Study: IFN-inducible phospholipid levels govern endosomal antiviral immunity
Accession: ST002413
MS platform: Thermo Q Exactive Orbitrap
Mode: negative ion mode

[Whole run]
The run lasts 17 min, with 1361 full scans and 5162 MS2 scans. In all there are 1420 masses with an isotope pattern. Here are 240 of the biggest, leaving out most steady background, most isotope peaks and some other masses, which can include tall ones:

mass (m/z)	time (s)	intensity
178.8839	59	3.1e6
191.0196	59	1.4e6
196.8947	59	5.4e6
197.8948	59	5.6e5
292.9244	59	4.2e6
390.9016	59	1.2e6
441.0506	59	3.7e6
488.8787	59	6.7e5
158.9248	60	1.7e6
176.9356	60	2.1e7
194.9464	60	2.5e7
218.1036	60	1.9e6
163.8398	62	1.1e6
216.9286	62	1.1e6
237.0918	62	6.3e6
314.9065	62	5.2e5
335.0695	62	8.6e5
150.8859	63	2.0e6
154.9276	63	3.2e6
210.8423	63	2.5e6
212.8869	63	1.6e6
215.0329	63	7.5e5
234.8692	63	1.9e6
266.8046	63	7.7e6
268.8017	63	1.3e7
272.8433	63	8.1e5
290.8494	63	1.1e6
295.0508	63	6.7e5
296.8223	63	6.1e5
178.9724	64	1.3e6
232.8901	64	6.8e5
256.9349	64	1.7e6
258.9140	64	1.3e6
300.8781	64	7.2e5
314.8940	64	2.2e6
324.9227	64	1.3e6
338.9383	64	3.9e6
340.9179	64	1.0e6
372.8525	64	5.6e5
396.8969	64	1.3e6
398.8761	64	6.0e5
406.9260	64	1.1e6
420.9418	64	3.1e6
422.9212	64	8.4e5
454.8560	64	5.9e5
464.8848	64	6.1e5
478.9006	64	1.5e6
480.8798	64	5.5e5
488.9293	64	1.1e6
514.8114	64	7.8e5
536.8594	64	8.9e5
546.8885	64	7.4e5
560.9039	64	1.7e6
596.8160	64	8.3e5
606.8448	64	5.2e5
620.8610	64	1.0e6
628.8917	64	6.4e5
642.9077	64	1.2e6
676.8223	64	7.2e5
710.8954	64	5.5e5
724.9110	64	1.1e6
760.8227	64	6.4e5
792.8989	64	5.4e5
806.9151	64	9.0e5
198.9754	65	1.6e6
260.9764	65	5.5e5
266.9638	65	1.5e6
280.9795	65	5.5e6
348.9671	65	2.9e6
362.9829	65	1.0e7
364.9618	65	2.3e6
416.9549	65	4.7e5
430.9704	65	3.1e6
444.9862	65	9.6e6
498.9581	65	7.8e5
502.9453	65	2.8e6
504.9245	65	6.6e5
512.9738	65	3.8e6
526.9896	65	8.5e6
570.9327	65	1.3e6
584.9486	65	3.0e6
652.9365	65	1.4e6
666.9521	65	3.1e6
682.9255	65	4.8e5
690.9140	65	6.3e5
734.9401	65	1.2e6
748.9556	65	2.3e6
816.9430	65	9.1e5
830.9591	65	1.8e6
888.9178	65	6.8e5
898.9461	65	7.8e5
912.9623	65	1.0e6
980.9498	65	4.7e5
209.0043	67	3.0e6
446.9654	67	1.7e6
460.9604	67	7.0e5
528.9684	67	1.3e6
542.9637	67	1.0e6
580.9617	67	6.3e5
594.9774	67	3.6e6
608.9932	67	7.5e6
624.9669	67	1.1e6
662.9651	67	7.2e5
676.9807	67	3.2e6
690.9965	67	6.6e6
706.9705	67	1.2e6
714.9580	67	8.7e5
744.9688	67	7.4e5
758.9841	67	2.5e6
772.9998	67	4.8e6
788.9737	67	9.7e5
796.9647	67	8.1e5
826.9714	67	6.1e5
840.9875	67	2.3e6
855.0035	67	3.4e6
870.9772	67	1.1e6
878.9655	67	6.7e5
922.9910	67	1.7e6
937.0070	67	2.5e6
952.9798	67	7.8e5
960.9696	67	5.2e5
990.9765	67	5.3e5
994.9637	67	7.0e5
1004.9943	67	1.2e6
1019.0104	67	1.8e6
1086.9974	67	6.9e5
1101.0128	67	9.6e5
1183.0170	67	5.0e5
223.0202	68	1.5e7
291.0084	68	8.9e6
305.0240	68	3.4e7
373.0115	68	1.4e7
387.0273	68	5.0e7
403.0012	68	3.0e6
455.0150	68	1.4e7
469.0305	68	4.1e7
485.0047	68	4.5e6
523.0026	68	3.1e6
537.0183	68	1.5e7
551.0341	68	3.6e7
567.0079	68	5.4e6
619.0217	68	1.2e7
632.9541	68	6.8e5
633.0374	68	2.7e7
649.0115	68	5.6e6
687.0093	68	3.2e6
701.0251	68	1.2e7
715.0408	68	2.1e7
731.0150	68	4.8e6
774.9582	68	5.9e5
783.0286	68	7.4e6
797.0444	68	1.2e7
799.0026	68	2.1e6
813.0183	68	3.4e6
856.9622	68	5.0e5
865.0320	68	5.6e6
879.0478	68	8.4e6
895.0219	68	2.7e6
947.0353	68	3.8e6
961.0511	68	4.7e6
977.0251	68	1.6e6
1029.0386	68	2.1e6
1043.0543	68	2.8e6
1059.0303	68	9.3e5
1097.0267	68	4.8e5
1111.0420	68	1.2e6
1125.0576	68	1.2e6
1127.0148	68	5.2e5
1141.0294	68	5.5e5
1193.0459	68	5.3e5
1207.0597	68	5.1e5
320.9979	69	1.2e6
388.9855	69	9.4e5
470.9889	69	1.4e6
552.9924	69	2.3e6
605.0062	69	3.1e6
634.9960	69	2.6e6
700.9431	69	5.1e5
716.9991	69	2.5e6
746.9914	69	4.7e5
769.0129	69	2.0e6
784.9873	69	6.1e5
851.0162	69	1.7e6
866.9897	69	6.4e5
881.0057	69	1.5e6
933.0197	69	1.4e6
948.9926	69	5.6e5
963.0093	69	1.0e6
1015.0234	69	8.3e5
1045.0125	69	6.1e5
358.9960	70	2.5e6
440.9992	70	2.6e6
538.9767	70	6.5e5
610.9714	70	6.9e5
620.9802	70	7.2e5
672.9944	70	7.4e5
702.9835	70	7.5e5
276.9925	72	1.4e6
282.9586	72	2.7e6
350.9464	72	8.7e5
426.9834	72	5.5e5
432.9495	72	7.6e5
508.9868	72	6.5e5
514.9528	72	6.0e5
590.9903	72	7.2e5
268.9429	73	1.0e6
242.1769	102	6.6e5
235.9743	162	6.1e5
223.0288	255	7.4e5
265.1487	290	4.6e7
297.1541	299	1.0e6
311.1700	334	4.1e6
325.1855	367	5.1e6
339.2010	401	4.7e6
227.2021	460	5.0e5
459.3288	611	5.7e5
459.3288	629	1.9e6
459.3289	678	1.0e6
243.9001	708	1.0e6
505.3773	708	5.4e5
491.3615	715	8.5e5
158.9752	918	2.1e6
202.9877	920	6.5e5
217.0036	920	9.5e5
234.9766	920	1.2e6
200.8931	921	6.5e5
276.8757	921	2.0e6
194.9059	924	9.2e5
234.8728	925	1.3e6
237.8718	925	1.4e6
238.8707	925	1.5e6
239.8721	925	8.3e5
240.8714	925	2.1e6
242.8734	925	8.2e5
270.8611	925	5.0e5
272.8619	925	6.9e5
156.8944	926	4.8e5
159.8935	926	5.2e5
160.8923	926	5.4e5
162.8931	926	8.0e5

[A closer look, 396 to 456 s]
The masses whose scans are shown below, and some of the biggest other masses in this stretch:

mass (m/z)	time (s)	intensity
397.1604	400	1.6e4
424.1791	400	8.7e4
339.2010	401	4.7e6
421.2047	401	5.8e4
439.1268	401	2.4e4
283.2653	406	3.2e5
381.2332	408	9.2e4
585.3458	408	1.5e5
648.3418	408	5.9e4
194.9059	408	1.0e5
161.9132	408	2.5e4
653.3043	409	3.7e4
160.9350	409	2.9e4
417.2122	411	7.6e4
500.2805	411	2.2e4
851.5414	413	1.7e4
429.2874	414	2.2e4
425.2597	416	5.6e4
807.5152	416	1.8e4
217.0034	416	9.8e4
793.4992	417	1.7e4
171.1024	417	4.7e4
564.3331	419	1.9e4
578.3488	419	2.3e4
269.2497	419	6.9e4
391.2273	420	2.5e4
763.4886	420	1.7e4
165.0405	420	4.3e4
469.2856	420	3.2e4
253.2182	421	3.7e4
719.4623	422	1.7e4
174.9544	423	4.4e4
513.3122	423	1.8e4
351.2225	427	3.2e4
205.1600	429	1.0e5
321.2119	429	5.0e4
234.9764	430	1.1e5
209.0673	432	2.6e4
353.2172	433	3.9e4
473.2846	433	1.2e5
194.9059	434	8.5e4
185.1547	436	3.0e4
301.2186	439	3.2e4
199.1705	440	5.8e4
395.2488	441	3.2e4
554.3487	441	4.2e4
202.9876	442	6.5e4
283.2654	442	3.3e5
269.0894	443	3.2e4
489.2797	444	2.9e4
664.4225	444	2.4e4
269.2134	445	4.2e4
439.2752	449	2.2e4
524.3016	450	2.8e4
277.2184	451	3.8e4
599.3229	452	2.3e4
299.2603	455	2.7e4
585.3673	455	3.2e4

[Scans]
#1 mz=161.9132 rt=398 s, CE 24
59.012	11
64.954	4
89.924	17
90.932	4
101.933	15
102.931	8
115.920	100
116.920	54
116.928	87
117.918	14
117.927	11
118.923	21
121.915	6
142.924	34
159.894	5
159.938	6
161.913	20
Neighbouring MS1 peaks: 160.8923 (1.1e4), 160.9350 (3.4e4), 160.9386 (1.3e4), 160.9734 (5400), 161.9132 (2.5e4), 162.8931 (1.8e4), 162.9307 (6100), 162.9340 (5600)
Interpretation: Likely inorganic or metal-containing ion. The spectrum may be mixed.

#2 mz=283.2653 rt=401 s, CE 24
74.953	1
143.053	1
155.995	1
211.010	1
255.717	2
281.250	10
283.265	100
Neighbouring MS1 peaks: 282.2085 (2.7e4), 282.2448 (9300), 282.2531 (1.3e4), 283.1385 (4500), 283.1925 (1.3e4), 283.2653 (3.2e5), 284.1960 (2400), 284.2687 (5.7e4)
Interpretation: Tentative composition C18H35O2-.

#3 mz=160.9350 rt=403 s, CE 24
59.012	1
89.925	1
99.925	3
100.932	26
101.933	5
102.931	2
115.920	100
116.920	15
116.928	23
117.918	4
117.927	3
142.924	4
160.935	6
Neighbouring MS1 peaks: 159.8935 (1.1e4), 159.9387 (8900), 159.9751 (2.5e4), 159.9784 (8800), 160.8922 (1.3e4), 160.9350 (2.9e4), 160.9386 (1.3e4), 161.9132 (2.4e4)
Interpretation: Likely inorganic or metal-containing ion. The spectrum may be mixed.

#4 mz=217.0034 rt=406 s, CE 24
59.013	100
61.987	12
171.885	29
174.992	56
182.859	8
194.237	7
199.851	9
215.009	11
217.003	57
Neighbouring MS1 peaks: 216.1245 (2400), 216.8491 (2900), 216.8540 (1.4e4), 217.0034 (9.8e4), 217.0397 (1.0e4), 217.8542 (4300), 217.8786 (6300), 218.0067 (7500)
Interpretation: Losses from the precursor: C2H2O to 174.992. Candidate ion formulas, none certain: C5H5N4O4S-, score 0.80. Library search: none.

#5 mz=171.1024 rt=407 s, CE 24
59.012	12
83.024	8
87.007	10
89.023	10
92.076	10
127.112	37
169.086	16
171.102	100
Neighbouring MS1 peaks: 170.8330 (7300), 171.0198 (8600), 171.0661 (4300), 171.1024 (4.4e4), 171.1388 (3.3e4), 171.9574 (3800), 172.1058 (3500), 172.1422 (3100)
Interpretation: Tentative composition C9H15O3-. A better scan would help confirm this. The spectrum may be mixed.

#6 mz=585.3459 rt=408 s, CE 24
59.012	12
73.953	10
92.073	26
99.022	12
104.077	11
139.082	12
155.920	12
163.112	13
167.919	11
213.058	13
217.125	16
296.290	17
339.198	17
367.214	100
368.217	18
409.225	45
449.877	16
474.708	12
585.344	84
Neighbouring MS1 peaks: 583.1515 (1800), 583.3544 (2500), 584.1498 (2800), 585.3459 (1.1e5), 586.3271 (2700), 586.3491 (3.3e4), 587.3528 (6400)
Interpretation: [M-H]- of C34H50O8; a weak lead is Cc1cc(CCC(=O)OCCOCCOCCOC(=O)CCc2cc(C)c(O)c(C(C)(C)C)c2)cc(C(C)(C)C)c1O or something close to it.
Possible structures for C34H50O8 [M-H]- (probability): Cc1cc(CCC(=O)OCCOCCOCCOC(=O)CCc2cc(C)c(O)c(C(C)(C)C)c2)cc(C(C)(C)C)c1O (0.27); CCCCc1cc(CCC(=O)OCCOCCOCCOC(=O)CCc2cc(C)c(O)c(C(C)(C)C)c2)cc(C)c1O (0.05); something else (0.68)
Annotated peaks: m/z 163.112 C11H15O-; m/z 213.058 C13H9O3-; m/z 217.125 C14H17O2-; m/z 339.198 C22H27O3-; m/z 367.214 C20H31O6-; m/z 409.225 C22H33O7-; m/z 585.344 C34H49O8- (precursor)

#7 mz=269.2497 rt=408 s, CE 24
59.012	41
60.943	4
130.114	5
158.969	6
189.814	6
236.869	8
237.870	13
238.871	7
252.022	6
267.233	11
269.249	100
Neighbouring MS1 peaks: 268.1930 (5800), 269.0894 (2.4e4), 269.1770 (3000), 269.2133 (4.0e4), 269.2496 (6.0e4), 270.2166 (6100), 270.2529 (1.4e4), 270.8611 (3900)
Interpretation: C17H33O2-; most likely C17H34O2 as [M-H]-. No structure assigned. The spectrum may be mixed.

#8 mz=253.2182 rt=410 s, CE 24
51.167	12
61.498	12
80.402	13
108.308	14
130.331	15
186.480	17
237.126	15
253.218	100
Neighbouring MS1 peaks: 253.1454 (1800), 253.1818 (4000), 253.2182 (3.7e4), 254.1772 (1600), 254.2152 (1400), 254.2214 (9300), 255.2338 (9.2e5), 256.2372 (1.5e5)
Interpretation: Tentative composition C16H29O2-. A better scan would help confirm this.

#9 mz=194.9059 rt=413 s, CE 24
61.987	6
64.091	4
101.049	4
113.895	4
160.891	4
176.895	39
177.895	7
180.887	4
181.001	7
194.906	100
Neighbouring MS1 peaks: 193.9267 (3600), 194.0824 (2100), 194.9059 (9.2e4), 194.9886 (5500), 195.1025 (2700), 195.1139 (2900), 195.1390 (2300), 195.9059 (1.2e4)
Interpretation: Likely inorganic or metal-containing ion.

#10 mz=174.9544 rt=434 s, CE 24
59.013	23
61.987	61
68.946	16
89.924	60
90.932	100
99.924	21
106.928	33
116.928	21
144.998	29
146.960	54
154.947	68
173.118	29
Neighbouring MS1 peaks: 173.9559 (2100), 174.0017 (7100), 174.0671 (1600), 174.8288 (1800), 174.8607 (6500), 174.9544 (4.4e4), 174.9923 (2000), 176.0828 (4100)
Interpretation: Likely inorganic or metal-containing ion.

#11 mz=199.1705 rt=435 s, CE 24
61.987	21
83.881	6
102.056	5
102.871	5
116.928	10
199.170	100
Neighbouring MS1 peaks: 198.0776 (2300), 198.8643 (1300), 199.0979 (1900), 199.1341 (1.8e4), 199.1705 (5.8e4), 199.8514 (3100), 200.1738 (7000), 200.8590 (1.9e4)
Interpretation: Tentative composition C12H23O2-.

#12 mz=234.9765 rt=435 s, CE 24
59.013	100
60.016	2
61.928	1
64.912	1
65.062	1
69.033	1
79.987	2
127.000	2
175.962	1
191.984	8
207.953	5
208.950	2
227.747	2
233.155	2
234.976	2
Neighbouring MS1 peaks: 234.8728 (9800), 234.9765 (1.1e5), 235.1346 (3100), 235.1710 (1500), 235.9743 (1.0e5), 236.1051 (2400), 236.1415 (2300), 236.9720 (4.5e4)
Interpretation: Candidate ion formulas, none certain: C6H4ClN2O6-, score 0.14. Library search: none.

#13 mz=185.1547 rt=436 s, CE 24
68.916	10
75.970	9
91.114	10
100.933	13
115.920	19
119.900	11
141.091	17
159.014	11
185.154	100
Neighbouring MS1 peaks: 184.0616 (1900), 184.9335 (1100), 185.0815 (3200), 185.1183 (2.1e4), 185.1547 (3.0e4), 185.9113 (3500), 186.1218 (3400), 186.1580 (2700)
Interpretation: Tentative composition C11H21O2-. A better scan would help confirm this.

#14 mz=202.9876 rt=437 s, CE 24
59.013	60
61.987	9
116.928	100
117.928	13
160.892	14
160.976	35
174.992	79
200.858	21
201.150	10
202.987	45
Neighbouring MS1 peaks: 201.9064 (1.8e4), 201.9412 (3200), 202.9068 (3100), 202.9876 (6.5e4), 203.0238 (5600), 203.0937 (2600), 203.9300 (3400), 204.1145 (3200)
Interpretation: Losses from the precursor: CO to 174.992, C2H2O to 160.976. No formula scored well. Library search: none.

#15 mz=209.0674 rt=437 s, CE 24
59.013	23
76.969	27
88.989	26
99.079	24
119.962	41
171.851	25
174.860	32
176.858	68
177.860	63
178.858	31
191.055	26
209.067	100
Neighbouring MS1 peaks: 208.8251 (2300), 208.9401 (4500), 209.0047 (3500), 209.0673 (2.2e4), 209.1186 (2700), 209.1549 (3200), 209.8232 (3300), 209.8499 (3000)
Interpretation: Likely inorganic or metal-containing ion. The spectrum may be mixed.

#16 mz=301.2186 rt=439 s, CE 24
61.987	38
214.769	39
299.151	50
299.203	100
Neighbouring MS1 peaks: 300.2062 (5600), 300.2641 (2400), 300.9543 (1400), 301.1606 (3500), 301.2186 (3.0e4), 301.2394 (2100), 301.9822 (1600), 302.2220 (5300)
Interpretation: Ion formula C20H29O2-; adduct and structure open. A better scan would help confirm this.

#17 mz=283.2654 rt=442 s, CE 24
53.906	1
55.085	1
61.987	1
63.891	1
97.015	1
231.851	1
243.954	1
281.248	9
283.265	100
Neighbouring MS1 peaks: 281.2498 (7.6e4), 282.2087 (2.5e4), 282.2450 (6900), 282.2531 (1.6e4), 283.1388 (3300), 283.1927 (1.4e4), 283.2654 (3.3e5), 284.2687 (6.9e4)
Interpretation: Ion formula C18H35O2-; adduct and structure open. A better scan would help confirm this.

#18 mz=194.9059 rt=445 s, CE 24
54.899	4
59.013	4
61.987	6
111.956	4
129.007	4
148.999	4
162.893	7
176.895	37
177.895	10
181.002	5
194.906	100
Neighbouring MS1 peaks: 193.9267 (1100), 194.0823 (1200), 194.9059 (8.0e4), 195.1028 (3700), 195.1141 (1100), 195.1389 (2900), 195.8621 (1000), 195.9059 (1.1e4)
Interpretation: Likely inorganic or metal-containing ion.

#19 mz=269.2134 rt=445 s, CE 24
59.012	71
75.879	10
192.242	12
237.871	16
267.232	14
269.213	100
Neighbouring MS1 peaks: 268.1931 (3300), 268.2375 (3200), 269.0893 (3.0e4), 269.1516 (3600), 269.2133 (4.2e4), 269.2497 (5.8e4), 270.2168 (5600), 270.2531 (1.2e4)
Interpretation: Candidate ion formulas, none certain: C16H29O3-, score 0.40. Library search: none. The spectrum may be mixed.

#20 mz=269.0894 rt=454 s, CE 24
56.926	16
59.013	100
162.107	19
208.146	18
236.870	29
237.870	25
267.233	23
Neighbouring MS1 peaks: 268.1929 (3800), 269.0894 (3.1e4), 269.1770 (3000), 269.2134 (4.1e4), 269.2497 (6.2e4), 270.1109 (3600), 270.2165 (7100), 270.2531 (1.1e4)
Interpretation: Candidate ion formulas, none certain: C10H21O4S2-, score 0.19; C9H17O9-, score 0.09. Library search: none. The spectrum may be mixed.

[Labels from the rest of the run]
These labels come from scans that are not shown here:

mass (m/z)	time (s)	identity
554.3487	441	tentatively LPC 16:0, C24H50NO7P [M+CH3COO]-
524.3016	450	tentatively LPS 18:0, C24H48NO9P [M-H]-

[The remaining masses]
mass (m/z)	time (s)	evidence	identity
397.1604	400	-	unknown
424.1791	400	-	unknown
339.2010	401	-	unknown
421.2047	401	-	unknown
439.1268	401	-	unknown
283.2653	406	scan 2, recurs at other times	tentatively C18H35O2- (perhaps background, or a peak's tail)
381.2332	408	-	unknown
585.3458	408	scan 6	tentatively Cc1cc(CCC(=O)OCCOCCOCCOC(=O)CCc2cc(C)c(O)c(C(C)(C)C)c2)cc(C(C)(C)C)c1O or an isomer, C34H50O8 [M-H]-, usually a lab contaminant
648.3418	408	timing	probably [M+NO3]- of the molecule that gives 585.3458 (C34H50O8), usually a lab contaminant
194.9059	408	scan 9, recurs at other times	probably an inorganic or metal-containing ion (perhaps background, or a peak's tail)
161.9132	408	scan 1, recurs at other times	probably an inorganic or metal-containing ion (perhaps background, or a peak's tail)
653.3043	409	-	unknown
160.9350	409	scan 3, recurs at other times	probably an inorganic or metal-containing ion (perhaps background, or a peak's tail)
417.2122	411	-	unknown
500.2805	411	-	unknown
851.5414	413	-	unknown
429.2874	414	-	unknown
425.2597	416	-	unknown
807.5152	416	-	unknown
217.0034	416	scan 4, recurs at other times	unknown (perhaps background, or a peak's tail)
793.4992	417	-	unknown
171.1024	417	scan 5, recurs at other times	tentatively C9H15O3- (the spectrum may be mixed) (perhaps background, or a peak's tail)
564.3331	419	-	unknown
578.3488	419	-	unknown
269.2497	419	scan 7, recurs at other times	probably C17H34O2 [M-H]- (the spectrum may be mixed) (perhaps background, or a peak's tail)
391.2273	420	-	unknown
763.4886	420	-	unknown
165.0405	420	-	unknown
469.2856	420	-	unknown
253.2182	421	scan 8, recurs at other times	tentatively C16H29O2- (perhaps background, or a peak's tail)
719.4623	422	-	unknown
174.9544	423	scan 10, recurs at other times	probably an inorganic or metal-containing ion (perhaps background, or a peak's tail)
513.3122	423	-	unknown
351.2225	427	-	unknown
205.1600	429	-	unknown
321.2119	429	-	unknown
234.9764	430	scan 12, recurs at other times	unknown (perhaps background, or a peak's tail)
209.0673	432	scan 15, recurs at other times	probably an inorganic or metal-containing ion (perhaps background, or a peak's tail)
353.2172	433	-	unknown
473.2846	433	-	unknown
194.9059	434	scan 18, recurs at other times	probably an inorganic or metal-containing ion (perhaps background, or a peak's tail)
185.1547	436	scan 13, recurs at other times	tentatively C11H21O2- (perhaps background, or a peak's tail)
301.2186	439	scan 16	probably C20H29O2-
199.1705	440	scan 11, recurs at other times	tentatively C12H23O2- (perhaps background, or a peak's tail)
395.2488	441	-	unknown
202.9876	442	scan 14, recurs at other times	unknown (perhaps background, or a peak's tail)
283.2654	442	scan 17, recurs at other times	probably C18H35O2- (perhaps background, or a peak's tail)
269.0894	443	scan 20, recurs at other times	unknown (perhaps background, or a peak's tail)
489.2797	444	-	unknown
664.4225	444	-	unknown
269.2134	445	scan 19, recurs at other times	unknown (perhaps background, or a peak's tail)
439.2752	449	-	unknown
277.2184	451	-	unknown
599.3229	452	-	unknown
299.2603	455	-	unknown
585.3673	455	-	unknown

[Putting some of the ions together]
- At 408 s, 2 masses probably come from one molecule, tentatively Cc1cc(CCC(=O)OCCOCCOCCOC(=O)CCc2cc(C)c(O)c(C(C)(C)C)c2)cc(C(C)(C)C)c1O or an isomer (C34H50O8), usually a lab contaminant: 585.3458 [M-H]- and 648.3418 [M+NO3]-.